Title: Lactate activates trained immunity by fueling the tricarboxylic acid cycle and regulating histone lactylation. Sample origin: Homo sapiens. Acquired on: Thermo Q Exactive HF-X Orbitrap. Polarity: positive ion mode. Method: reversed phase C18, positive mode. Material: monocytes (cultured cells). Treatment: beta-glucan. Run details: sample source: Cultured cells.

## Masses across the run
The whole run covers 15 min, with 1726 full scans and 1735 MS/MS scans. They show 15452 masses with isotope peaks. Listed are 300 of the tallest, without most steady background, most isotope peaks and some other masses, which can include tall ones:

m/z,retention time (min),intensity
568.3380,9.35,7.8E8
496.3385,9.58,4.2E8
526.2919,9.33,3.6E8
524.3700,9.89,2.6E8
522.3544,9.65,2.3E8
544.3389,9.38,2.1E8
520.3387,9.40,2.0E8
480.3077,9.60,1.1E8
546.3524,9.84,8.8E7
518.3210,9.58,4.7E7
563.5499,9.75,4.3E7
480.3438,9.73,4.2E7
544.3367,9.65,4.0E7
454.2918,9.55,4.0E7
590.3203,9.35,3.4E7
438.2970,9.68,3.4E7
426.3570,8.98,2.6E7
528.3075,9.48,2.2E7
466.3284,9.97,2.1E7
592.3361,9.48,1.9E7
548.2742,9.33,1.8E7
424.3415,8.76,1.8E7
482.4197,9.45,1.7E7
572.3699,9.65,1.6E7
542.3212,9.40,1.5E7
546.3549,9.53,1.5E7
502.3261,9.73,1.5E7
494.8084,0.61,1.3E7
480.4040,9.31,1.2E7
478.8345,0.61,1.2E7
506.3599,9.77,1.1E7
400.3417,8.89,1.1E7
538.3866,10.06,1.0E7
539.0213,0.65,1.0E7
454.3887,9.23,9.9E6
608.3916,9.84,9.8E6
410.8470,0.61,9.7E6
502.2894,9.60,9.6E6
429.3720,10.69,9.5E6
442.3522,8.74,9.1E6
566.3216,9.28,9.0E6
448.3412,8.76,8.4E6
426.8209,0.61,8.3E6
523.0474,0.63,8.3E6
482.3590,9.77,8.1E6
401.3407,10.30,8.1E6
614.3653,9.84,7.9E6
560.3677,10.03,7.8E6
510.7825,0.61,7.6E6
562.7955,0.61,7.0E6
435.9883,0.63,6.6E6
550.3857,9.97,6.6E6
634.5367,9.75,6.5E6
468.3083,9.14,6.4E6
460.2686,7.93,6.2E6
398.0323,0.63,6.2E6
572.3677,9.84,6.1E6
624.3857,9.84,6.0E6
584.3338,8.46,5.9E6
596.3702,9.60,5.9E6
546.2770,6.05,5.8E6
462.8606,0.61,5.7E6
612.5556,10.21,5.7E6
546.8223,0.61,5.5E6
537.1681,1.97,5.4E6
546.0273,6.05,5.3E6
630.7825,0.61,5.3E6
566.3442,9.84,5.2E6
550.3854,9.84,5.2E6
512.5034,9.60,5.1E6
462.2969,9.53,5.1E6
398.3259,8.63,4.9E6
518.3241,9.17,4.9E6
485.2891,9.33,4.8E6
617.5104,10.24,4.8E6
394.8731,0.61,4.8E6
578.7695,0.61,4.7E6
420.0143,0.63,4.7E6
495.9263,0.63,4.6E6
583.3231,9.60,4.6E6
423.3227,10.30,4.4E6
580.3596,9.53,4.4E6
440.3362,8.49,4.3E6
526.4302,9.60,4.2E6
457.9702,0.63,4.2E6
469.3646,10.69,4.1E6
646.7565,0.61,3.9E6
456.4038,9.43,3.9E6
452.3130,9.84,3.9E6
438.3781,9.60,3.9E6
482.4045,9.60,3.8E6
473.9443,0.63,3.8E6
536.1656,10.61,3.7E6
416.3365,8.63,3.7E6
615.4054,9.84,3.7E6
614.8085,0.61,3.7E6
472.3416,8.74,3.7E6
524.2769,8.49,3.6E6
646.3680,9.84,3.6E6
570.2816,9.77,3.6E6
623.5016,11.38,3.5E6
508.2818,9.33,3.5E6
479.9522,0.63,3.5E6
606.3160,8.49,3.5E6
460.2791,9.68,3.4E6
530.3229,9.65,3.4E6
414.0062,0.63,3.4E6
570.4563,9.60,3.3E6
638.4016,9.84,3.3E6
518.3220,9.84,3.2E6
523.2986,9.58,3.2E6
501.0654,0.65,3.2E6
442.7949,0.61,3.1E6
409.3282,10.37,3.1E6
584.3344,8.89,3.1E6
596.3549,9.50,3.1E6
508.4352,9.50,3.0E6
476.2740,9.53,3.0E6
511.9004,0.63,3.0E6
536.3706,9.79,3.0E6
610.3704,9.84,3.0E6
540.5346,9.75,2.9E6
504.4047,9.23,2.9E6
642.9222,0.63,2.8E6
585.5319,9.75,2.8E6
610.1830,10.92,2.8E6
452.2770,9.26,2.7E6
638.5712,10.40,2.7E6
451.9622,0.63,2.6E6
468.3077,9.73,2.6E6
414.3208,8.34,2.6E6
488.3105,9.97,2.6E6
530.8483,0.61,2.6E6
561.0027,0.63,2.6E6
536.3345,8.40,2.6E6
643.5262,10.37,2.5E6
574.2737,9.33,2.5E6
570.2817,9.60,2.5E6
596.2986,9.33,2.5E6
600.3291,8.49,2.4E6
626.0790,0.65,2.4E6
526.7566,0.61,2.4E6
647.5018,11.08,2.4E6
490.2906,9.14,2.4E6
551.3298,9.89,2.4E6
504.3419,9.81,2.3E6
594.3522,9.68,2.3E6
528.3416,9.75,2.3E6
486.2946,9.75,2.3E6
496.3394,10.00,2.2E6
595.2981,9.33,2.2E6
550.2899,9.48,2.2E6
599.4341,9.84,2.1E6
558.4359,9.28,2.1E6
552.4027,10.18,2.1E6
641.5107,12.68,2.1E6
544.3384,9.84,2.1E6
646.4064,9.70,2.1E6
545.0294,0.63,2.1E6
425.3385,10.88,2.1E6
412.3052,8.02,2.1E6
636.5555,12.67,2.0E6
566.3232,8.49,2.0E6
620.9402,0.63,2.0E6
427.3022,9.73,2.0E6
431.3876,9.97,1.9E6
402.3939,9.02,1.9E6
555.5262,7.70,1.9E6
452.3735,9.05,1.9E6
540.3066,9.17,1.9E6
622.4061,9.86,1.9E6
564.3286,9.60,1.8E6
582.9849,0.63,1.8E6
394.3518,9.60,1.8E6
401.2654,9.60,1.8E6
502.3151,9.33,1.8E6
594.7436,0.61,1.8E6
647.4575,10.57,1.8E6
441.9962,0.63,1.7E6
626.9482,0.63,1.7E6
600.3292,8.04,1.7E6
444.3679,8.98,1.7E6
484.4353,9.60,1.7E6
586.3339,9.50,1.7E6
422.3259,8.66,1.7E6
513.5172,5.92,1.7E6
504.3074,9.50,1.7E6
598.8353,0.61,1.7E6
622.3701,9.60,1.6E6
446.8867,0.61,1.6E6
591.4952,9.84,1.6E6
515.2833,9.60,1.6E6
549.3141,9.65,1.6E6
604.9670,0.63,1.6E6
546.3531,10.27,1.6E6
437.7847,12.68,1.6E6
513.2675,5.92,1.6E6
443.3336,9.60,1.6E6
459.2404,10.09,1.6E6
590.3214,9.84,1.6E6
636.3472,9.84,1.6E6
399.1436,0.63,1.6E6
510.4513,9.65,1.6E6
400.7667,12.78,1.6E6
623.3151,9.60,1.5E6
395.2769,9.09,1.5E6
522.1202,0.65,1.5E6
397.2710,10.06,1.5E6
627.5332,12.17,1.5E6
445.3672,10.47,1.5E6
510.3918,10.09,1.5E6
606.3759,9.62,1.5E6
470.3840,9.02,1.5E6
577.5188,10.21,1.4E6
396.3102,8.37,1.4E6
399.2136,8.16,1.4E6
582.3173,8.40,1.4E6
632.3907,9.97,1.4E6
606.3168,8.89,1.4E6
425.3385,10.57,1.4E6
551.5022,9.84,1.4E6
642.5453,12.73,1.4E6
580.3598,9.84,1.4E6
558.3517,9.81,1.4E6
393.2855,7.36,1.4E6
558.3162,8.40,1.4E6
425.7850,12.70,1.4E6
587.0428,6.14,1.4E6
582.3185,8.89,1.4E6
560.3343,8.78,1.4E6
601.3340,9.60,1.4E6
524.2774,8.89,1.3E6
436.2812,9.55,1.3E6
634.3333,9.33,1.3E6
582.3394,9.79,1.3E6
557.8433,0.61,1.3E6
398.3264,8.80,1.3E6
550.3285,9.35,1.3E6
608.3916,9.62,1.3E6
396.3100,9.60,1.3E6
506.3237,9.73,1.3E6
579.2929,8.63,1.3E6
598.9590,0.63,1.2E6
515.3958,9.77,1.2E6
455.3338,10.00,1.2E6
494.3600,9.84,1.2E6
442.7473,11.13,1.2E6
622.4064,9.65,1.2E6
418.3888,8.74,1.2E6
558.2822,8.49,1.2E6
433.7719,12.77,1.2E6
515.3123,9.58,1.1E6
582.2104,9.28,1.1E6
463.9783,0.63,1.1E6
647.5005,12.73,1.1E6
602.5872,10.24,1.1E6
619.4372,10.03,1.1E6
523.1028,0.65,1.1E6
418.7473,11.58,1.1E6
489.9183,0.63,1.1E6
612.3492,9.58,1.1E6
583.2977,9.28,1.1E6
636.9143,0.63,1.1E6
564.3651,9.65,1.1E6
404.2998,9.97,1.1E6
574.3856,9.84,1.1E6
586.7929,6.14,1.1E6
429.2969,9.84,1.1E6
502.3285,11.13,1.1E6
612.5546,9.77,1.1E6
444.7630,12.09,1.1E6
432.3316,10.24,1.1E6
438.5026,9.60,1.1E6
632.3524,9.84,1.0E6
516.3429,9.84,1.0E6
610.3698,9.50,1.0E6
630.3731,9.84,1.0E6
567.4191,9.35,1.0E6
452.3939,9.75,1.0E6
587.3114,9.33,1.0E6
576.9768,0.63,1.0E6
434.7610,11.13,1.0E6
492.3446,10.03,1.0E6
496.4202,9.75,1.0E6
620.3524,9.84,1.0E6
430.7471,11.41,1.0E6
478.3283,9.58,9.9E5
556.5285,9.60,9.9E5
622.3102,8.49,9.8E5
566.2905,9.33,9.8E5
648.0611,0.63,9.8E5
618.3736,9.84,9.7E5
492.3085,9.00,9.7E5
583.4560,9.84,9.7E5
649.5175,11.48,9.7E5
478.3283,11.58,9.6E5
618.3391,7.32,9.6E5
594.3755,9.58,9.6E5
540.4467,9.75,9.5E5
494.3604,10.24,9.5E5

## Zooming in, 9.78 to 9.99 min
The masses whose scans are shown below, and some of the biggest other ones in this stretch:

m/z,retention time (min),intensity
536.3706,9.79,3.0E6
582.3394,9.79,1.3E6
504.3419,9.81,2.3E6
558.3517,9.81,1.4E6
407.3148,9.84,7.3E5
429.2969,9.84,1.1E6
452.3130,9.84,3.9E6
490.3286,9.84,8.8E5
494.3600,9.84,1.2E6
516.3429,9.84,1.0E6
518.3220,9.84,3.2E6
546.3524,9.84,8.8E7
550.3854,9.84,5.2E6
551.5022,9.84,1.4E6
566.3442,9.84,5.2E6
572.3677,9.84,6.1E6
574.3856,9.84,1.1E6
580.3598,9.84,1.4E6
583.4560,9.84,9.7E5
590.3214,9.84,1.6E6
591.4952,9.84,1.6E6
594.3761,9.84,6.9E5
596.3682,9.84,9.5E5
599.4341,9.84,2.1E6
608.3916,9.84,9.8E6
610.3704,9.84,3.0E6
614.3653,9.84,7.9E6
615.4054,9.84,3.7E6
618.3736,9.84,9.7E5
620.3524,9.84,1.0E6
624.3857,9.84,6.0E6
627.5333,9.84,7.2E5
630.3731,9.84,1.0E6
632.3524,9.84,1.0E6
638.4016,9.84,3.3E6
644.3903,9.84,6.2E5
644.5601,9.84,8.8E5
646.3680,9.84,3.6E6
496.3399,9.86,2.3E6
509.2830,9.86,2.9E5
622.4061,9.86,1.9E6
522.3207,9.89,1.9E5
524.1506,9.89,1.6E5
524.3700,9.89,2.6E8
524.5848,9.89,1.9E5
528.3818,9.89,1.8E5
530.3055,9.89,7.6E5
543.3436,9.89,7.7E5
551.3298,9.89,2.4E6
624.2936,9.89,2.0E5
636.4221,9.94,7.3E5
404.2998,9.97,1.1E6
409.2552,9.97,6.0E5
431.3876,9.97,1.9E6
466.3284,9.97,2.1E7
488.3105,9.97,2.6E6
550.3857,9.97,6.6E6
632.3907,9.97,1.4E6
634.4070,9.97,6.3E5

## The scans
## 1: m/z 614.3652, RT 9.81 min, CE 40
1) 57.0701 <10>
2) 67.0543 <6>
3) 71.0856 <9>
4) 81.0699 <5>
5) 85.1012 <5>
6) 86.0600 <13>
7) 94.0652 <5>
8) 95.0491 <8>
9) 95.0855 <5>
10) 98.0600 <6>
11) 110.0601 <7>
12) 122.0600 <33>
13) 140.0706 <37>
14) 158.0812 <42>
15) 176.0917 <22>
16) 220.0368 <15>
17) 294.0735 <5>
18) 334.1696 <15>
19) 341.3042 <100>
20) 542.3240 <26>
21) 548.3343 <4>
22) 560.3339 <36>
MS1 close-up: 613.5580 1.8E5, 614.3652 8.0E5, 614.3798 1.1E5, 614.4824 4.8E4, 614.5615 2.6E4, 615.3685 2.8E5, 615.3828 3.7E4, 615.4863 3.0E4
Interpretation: Neutral losses: 3 H2O to 560.3339. Formula candidates: C28H57NO11P+, score 0.52; C33H53NNaO8+, score 0.29; C30H52N3O10+, score 0.09. If C28H57NO11P+: fragments: 560.3339 C28H51NO8P+, 542.3240 C28H49NO7P+, 341.3042 C21H41O3+, 294.0735 C10H17NO7P+, 220.0368 C7H11NO5P+, 176.0917 C7H14NO4+, 158.0812 C7H12NO3+, 140.0706 C7H10NO2+, 122.0600 C7H8NO+, 110.0601 C6H8NO+, 98.0600 C5H8NO+, 95.0855 C7H11+, 95.0491 C6H7O+, 94.0652 C6H8N+, 86.0600 C4H8NO+, 85.1012 C6H13+, 81.0699 C6H9+, 71.0856 C5H11+, 67.0543 C5H7+, 57.0701 C4H9+. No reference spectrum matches.

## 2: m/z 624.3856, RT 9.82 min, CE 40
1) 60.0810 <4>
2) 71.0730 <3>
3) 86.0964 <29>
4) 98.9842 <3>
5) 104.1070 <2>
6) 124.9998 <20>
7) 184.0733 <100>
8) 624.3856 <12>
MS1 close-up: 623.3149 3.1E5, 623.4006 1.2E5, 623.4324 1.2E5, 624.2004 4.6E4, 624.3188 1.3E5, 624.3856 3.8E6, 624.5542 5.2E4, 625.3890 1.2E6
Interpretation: A weak lead: PC 22:1;O2, C30H58NO10P, [M+H]+. (p = 0.94).
Peak assignments: 624.3856 C30H59NO10P+ (precursor); 124.9998 C2H6O4P+; 86.0964 C5H12N+; 60.0810 C3H10N+

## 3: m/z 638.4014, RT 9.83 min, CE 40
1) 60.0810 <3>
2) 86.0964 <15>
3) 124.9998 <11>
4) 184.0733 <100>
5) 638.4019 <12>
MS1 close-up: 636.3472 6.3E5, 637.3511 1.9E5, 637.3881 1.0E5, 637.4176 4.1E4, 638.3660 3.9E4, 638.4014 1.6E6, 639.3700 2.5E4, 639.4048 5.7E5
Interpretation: A weak lead: PC 23:1;O2, C31H60NO10P, [M+H]+. (p = 0.64).
Peak assignments: 638.4019 C31H61NO10P+ (precursor); 124.9998 C2H6O4P+; 86.0964 C5H12N+

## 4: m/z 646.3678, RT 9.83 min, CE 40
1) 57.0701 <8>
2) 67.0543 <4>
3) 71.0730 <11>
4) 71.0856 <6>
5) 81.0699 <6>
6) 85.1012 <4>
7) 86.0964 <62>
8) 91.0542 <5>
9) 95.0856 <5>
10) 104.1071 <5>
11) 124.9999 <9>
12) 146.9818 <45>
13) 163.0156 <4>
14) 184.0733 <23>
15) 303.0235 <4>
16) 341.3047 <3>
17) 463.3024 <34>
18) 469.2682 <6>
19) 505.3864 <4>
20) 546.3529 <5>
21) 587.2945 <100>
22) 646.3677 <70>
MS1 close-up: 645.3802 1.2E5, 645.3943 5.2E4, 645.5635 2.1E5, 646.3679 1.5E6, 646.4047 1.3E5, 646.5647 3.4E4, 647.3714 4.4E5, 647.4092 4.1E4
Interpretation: Comes out with scan 2, and the two masses fit one molecule, C30H58NO10P, as [M+H]+ there and [M+Na]+ here. A weak lead: PC 22:1;O2, C30H58NO10P, [M+Na]+. This ion alone may not settle the call. (p = 0.88).
Peak assignments: 646.3677 C30H58NNaO10P+ (precursor); 587.2945 C27H49NaO10P+ (C3H9N lost); 469.2682 C23H43NaO6P+ (C7H15NO4 lost); 463.3024 C25H44NaO6+ (C5H14NO4P lost); 146.9818 C2H5NaO4P+; 104.1071 C5H14NO+; 95.0856 C7H11+; 91.0542 C7H7+; 86.0964 C5H12N+; 81.0699 C6H9+; 71.0856 C5H11+; 57.0701 C4H9+

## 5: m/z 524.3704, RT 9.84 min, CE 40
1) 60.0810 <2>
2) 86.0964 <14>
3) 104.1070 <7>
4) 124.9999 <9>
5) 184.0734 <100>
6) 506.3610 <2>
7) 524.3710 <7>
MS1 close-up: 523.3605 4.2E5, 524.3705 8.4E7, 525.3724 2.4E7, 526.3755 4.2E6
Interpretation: lysophosphatidylcholine; LPC 18:0; C26H54NO7P; [M+H]+.
Peak assignments: 524.3710 C26H55NO7P+ (precursor); 124.9999 C2H6O4P+; 104.1070 C5H14NO+; 86.0964 C5H12N+

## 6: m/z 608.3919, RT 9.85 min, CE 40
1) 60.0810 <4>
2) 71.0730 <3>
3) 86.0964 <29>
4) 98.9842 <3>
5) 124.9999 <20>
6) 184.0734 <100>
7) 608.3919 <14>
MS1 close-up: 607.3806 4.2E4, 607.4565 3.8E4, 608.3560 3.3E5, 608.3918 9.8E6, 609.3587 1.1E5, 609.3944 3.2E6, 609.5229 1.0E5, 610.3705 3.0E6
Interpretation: A weak lead: PC 22:1;O, C30H58NO9P, [M+H]+. (p = 0.80).
Peak assignments: 608.3919 C30H59NO9P+ (precursor); 124.9999 C2H6O4P+; 86.0964 C5H12N+; 60.0810 C3H10N+

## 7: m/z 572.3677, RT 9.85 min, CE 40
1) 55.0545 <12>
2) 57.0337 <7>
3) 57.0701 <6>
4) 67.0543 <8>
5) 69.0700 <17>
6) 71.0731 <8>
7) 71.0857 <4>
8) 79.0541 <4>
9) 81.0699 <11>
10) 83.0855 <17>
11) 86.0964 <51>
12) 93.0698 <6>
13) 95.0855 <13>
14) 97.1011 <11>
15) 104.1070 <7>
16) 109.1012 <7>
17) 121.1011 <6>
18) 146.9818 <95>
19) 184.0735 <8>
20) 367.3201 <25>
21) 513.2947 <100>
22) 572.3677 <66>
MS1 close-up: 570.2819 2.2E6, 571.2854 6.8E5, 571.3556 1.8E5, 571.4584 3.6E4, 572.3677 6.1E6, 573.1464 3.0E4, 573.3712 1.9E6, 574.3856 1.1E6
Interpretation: Ion C28H56NNaO7P+, likely [M+Na]+ of C28H56NO7P; structure open. (p = 0.96).
Peak assignments: 572.3677 C28H56NNaO7P+ (precursor); 513.2947 C25H47NaO7P+ (C3H9N lost); 367.3201 C23H43O3+; 146.9818 C2H5NaO4P+; 121.1011 C9H13+; 109.1012 C8H13+; 104.1070 C5H14NO+; 97.1011 C7H13+; 95.0855 C7H11+; 93.0698 C7H9+; 86.0964 C5H12N+; 83.0855 C6H11+; 81.0699 C6H9+; 79.0541 C6H7+; 71.0857 C5H11+; 69.0700 C5H9+; 67.0543 C5H7+; 57.0701 C4H9+; 57.0337 C3H5O+; 55.0545 C4H7+

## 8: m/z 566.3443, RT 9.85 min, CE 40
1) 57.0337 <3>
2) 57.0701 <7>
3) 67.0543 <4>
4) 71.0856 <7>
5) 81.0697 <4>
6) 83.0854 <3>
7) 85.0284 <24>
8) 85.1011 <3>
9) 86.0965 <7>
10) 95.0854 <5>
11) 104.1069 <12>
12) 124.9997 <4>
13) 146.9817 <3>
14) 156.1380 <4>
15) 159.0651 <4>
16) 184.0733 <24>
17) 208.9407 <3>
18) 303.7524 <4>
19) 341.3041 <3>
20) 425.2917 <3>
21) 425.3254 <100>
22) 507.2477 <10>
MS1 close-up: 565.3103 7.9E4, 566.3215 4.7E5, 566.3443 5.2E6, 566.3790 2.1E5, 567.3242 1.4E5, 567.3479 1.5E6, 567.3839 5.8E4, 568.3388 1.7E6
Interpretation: Composition C27H53NO9P+; not identified further. (p = 0.96). Class: Glycerophospholipids.
Peak assignments: 425.3254 C25H45O5+ (C2H8NO4P lost); 159.0651 C7H11O4+; 124.9997 C2H6O4P+; 104.1069 C5H14NO+; 95.0854 C7H11+; 86.0965 C5H12N+; 85.0284 C4H5O2+; 81.0697 C6H9+; 71.0856 C5H11+; 57.0701 C4H9+

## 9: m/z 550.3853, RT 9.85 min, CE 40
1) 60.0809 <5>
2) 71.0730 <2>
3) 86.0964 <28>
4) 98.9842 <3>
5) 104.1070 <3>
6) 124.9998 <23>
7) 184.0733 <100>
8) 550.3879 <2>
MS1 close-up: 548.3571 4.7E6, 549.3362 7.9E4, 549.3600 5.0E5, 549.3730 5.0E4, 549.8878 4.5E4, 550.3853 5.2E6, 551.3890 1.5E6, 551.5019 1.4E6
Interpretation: Elutes with scan 7, and together they fit one molecule, C28H56NO7P, as [M+Na]+ there and [M+H]+ here. LPC 20:1, C28H56NO7P, [M+H]+; lysophosphatidylcholine by its class-specific fragments. The chain is known only by its carbons and double bonds.
Peak assignments: 550.3879 C28H57NO7P+ (precursor); 124.9998 C2H6O4P+; 86.0964 C5H12N+; 60.0809 C3H10N+

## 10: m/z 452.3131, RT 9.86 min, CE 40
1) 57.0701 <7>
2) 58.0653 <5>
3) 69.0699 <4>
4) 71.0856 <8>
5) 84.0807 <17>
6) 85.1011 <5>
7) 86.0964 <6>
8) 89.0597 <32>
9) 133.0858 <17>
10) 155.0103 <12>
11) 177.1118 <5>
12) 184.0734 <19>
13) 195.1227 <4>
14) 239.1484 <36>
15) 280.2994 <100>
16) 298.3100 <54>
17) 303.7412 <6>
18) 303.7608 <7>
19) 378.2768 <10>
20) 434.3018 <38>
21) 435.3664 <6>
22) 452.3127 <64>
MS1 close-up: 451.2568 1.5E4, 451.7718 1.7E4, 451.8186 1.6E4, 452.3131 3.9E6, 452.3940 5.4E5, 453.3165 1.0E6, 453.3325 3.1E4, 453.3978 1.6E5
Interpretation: Probably LPE O-17:1, C22H46NO6P, as [M+H]+. (p = 0.89).
Peak assignments: 452.3127 C22H47NO6P+ (precursor); 434.3018 C22H45NO5P+ (H2O lost); 378.2768 C19H41NO4P+ (C3H6O2 lost); 298.3100 C19H40NO+ (C3H7O5P lost); 280.2994 C19H38N+ (C3H9O6P lost); 155.0103 C3H8O5P+; 86.0964 C5H12N+; 85.1011 C6H13+; 84.0807 C5H10N+; 71.0856 C5H11+; 69.0699 C5H9+; 58.0653 C3H8N+; 57.0701 C4H9+

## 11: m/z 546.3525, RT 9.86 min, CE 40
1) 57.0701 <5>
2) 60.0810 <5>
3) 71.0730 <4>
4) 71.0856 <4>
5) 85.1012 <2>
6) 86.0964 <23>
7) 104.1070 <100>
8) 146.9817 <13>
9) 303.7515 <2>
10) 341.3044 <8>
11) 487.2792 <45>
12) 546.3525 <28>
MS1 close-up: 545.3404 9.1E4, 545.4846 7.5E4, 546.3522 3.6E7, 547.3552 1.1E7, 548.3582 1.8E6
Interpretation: Ion C26H54NNaO7P+, likely [M+Na]+ of C26H54NO7P; structure open. (p = 0.98). Class: Glycerophospholipids.
Peak assignments: 546.3525 C26H54NNaO7P+ (precursor); 487.2792 C23H45NaO7P+ (C3H9N lost); 341.3044 C21H41O3+; 146.9817 C2H5NaO4P+; 104.1070 C5H14NO+; 86.0964 C5H12N+; 60.0810 C3H10N+; 57.0701 C4H9+

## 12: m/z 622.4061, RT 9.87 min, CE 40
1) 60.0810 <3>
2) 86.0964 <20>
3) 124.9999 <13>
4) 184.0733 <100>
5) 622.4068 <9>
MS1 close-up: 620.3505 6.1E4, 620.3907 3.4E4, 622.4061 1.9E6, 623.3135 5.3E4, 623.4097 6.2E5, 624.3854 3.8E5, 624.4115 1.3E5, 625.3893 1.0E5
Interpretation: Ion C31H61NO9P+, likely [M]+ of C31H61NO9P; structure open. (p = 0.96). Class: Glycerophospholipids.
Peak assignments: 622.4068 C31H61NO9P+ (precursor); 124.9999 C2H6O4P+; 86.0964 C5H12N+

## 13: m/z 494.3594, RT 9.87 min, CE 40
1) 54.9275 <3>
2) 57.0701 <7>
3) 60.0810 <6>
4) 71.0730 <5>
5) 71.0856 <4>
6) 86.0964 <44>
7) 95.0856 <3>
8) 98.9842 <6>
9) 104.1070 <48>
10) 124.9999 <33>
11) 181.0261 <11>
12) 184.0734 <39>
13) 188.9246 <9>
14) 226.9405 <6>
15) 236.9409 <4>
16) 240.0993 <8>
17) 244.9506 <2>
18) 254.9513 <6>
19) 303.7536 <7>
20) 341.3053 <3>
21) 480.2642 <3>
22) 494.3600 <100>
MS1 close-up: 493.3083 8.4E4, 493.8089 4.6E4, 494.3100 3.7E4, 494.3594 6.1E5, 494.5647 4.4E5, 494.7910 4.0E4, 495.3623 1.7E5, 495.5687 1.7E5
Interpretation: Lipid LPC O-17:1 (C25H52NO6P, [M+H]+); chains and positions are not fixed. (p = 0.95).
Peak assignments: 494.3600 C25H53NO6P+ (precursor); 341.3053 C21H41O3+ (C4H12NO3P lost); 240.0993 C8H19NO5P+; 181.0261 C5H10O5P+; 124.9999 C2H6O4P+; 104.1070 C5H14NO+; 98.9842 H4O4P+; 95.0856 C7H11+; 86.0964 C5H12N+; 71.0856 C5H11+; 60.0810 C3H10N+; 57.0701 C4H9+

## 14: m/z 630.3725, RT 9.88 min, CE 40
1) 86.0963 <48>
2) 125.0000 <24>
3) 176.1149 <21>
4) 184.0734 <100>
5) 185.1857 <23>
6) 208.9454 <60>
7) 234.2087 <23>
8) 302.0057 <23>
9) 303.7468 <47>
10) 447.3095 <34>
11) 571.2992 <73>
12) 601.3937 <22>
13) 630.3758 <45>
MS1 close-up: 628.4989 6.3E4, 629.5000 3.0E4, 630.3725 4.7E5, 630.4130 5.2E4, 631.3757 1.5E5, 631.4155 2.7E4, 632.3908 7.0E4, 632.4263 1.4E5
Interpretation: Elutes with scan 6, and together they fit one molecule, C30H58NO9P, as [M+H]+ there and [M+Na]+ here. That would make the ion C30H58NNaO9P+.
Peak assignments: 630.3758 C30H58NNaO9P+ (precursor); 571.2992 C27H49NaO9P+ (C3H9N lost); 208.9454 C2H3NaO8P+; 86.0963 C5H12N+

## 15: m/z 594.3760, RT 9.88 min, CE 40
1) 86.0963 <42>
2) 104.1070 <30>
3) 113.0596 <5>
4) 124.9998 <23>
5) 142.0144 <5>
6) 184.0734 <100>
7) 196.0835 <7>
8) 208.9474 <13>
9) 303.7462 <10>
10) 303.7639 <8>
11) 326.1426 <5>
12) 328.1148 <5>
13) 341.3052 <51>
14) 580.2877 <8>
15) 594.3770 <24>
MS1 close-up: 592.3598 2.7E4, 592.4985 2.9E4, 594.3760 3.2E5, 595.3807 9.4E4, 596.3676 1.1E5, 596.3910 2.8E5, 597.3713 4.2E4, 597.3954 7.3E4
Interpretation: Probably PC 21:1;O, C29H56NO9P, as [M+H]+. (p = 0.74).
Peak assignments: 594.3770 C29H57NO9P+ (precursor); 341.3052 C21H41O3+; 328.1148 C11H23NO8P+; 208.9474 C4H2O8P+; 142.0144 C5H4NO4+; 124.9998 C2H6O4P+; 113.0596 C6H9O2+; 104.1070 C5H14NO+; 86.0963 C5H12N+

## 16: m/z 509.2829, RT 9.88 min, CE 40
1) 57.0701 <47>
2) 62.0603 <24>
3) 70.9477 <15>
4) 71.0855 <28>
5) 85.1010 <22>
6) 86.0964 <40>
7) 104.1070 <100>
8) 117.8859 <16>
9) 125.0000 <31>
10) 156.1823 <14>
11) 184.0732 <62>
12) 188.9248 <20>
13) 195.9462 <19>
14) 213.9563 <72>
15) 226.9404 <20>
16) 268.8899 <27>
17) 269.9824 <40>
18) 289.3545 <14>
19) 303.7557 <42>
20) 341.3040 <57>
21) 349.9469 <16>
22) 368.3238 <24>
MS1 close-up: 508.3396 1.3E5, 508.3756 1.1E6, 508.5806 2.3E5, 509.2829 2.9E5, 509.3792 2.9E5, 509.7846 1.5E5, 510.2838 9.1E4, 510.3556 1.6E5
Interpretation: Fragments with one fitting formula: 104.1070 C5H14NO+, 86.0964 C5H12N+, 85.1010 C6H13+, 71.0855 C5H11+, 62.0603 C2H8NO+, 57.0701 C4H9+. No formula scored well. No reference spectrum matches. The spectrum may be mixed.

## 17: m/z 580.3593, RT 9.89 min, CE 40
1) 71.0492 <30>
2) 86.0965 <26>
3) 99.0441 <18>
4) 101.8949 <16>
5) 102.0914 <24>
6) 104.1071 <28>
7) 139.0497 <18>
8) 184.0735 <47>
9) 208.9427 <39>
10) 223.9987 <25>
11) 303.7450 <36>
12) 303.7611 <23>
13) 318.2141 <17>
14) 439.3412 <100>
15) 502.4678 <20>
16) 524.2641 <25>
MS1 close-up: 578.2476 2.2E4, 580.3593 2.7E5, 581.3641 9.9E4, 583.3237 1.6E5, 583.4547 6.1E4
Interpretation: Neutral losses: C2H8NO4P to 439.3412. Fragments with one fitting formula: 139.0497 C6H7N2O2+, 104.1071 C5H14NO+, 102.0914 C5H12NO+, 99.0441 C5H7O2+, 86.0965 C5H12N+, 71.0492 C4H7O+. No formula scored well. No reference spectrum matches.

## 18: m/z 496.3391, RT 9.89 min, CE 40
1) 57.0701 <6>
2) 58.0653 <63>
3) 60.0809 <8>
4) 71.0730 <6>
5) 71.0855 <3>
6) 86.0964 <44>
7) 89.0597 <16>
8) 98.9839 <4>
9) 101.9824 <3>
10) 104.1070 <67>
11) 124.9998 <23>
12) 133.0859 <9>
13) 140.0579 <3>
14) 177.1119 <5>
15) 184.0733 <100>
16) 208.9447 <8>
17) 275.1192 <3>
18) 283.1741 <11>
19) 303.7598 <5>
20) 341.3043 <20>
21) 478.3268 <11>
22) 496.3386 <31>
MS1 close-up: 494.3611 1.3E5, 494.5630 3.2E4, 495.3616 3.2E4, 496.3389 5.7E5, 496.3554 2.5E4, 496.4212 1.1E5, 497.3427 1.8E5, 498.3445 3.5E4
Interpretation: lysophosphatidylcholine; LPC 16:0; C24H50NO7P; [M+H]+. The spectrum gives chain length, not branching or attachment site.
Peak assignments: 496.3386 C24H51NO7P+ (precursor); 341.3043 C21H41O3+ (C3H10NO4P lost); 124.9998 C2H6O4P+; 104.1070 C5H14NO+; 98.9839 H4O4P+; 86.0964 C5H12N+; 60.0809 C3H10N+; 58.0653 C3H8N+; 57.0701 C4H9+

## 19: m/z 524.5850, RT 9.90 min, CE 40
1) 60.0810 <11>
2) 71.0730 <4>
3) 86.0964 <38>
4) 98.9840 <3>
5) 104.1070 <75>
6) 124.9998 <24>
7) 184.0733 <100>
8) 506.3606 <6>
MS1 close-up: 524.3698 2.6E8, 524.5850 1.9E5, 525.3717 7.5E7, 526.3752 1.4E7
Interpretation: Fragments with one fitting formula: 104.1070 C5H14NO+, 86.0964 C5H12N+, 60.0810 C3H10N+. No formula scored well. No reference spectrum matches. The spectrum may be mixed.

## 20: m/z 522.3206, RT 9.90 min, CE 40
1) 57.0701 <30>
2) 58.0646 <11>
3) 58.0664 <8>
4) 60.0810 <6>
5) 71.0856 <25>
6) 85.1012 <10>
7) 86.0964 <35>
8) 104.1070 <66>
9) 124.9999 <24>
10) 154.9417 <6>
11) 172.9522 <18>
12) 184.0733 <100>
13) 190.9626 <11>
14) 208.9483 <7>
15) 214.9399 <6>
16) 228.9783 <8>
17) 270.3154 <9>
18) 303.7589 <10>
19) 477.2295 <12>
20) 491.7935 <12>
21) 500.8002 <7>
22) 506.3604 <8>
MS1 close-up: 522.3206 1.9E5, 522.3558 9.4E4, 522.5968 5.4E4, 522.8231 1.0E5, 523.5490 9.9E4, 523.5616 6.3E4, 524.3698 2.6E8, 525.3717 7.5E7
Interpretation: Fragments with one fitting formula: 104.1070 C5H14NO+, 86.0964 C5H12N+, 85.1012 C6H13+, 71.0856 C5H11+, 60.0810 C3H10N+, 58.0646 C3H8N+, 57.0701 C4H9+. No formula scored well. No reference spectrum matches. The spectrum may be mixed.

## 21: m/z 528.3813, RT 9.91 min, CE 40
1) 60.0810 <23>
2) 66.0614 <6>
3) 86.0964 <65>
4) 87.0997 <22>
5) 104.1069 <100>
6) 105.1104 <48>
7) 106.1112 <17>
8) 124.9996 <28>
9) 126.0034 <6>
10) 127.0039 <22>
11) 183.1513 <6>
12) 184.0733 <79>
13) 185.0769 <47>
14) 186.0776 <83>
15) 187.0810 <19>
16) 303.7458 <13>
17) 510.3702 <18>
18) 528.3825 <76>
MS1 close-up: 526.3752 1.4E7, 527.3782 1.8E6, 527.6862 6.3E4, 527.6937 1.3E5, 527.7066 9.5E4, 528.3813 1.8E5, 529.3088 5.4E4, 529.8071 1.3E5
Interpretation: Fragments with one fitting formula: 104.1069 C5H14NO+, 86.0964 C5H12N+, 60.0810 C3H10N+. No formula scored well. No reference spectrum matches. The spectrum may be mixed.

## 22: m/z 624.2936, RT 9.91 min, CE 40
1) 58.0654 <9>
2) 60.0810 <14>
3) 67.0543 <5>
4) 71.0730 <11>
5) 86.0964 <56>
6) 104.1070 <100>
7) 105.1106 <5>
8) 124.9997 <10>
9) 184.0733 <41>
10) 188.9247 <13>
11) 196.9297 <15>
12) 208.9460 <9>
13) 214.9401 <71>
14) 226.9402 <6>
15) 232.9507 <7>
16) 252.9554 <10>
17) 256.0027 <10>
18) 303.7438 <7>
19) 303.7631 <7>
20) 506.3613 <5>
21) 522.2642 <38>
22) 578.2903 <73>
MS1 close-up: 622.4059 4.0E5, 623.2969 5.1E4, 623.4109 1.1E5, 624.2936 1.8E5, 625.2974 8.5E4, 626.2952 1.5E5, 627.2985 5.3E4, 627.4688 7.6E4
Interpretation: Neutral losses: CH2O2 to 578.2903. Fragments with one fitting formula: 104.1070 C5H14NO+, 86.0964 C5H12N+, 67.0543 C5H7+, 60.0810 C3H10N+, 58.0654 C3H8N+. No formula scored well. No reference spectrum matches.

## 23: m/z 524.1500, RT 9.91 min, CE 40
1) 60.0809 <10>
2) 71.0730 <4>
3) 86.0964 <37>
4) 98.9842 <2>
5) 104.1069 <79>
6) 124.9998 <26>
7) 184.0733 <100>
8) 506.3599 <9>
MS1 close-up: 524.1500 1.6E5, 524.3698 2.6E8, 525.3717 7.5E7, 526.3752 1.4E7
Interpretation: Fragments with one fitting formula: 104.1069 C5H14NO+, 86.0964 C5H12N+, 60.0809 C3H10N+. Formula candidates: C18H32NNaO13P+, score 0.35; C20H31NO13P+, score 0.08. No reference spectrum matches. The spectrum may be mixed.

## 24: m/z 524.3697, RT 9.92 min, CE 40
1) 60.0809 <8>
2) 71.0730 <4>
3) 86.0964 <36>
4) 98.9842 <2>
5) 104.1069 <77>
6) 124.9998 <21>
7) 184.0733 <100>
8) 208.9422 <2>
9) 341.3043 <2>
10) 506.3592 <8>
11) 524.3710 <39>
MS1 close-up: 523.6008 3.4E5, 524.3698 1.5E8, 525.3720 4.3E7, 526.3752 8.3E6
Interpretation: LPC 18:0, C26H54NO7P, [M+H]+; lysophosphatidylcholine by its class-specific fragments. The spectrum gives chain length, not branching or attachment site.
Peak assignments: 524.3710 C26H55NO7P+ (precursor); 506.3592 C26H53NO6P+ (H2O lost); 124.9998 C2H6O4P+; 104.1069 C5H14NO+; 86.0964 C5H12N+; 60.0809 C3H10N+

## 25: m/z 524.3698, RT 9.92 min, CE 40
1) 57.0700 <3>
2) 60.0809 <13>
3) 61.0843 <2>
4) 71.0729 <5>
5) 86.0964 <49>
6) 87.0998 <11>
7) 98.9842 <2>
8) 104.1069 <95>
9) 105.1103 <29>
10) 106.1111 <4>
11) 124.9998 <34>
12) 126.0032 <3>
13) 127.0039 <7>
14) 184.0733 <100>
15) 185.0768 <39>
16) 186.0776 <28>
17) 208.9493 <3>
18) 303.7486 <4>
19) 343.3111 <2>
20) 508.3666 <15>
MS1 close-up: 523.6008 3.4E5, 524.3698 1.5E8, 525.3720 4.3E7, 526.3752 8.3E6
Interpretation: Fragments are those of a lysophosphatidylcholine. Mass fits LPC 18:0, C26H54NO7P, as [M+H]+.
Peak assignments: 124.9998 C2H6O4P+; 104.1069 C5H14NO+; 86.0964 C5H12N+; 60.0809 C3H10N+

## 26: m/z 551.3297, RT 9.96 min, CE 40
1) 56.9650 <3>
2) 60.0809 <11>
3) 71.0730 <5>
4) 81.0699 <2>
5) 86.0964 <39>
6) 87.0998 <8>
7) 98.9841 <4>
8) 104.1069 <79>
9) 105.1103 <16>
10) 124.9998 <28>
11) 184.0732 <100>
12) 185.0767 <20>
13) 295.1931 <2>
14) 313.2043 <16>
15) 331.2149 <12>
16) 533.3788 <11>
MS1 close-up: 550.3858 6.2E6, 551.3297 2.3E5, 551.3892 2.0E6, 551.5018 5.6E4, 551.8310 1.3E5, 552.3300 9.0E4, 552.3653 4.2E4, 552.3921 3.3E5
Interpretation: Likely multiply charged ion. This ion alone may not settle the call. (p = 0.90) The spectrum may be mixed.

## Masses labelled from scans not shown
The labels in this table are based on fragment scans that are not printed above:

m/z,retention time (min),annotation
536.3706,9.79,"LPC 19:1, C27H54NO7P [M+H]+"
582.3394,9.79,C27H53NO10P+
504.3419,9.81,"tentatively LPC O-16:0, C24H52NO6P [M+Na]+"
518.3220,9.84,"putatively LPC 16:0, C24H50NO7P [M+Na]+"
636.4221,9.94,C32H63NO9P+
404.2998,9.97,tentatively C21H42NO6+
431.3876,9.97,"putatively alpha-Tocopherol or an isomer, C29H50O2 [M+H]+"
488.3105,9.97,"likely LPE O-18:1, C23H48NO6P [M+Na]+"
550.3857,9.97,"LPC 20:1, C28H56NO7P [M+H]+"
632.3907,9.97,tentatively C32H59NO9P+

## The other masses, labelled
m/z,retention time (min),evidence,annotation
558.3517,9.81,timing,probably [M+Na]+ of the molecule that gives 536.3706 (LPC 19:1)
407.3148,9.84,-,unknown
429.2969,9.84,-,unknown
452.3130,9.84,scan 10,"likely LPE O-17:1, C22H46NO6P [M+H]+"
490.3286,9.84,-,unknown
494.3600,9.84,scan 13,"LPC O-17:1, C25H52NO6P [M+H]+"
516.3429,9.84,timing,probably [M+Na]+ of the molecule that gives 494.3600 (LPC O-17:1)
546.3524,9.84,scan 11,probably C26H54NO7P [M+Na]+
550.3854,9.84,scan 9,"LPC 20:1, C28H56NO7P [M+H]+"
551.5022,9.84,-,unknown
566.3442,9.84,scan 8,C27H53NO9P+
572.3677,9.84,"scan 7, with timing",probably [M+Na]+ of the molecule that gives 550.3854 (LPC 20:1)
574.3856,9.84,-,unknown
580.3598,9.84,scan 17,unknown
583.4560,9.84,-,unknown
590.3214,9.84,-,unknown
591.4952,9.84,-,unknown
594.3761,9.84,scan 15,"likely PC 21:1;O, C29H56NO9P [M+H]+"
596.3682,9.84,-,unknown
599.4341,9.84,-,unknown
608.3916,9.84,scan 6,"tentatively PC 22:1;O, C30H58NO9P [M+H]+"
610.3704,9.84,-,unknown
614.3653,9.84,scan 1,unknown
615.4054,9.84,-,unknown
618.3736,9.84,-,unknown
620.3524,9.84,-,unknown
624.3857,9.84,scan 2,"tentatively PC 22:1;O2, C30H58NO10P [M+H]+"
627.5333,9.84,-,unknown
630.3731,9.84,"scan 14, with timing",probably [M+Na]+ of the molecule that gives 608.3916 (tentatively PC 22:1;O)
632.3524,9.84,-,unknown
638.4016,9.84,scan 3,"tentatively PC 23:1;O2, C31H60NO10P [M+H]+"
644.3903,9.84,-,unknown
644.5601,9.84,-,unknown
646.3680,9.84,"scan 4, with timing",probably [M+Na]+ of the molecule that gives 624.3857 (tentatively PC 22:1;O2)
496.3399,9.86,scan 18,"LPC 16:0, C24H50NO7P [M+H]+"
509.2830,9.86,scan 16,unknown
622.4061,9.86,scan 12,probably C31H61NO9P [M]+
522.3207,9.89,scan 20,unknown
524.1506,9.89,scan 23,unknown
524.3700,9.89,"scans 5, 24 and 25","LPC 18:0, C26H54NO7P [M+H]+"
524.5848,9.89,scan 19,unknown
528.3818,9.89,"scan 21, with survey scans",probably an isotope peak of 524.3700
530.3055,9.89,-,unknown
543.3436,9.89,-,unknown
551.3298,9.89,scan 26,probably a multiply charged ion
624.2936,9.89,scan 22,unknown
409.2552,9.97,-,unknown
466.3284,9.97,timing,probably [M+H]+ of the molecule that gives 488.3105 (likely LPE O-18:1)
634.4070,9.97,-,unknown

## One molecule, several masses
- At 9.79 min, 2 masses probably come from one molecule, LPC 19:1 (C27H54NO7P): 536.3706 [M+H]+ and 558.3517 [M+Na]+.
- At 9.84 min, 2 masses probably come from one molecule, LPC 20:1 (C28H56NO7P): 550.3854 [M+H]+ and 572.3677 [M+Na]+.
- At 9.84 min, 2 masses probably come from one molecule, LPC O-17:1 (C25H52NO6P): 494.3600 [M+H]+ and 516.3429 [M+Na]+.
- At 9.84 min, 2 masses probably come from one molecule, tentatively PC 22:1;O (C30H58NO9P): 608.3916 [M+H]+ and 630.3731 [M+Na]+.
- At 9.84 min, 2 masses probably come from one molecule, tentatively PC 22:1;O2 (C30H58NO10P): 624.3857 [M+H]+ and 646.3680 [M+Na]+.
- At 9.97 min, 2 masses probably come from one molecule, likely LPE O-18:1 (C23H48NO6P): 488.3105 [M+Na]+ and 466.3284 [M+H]+.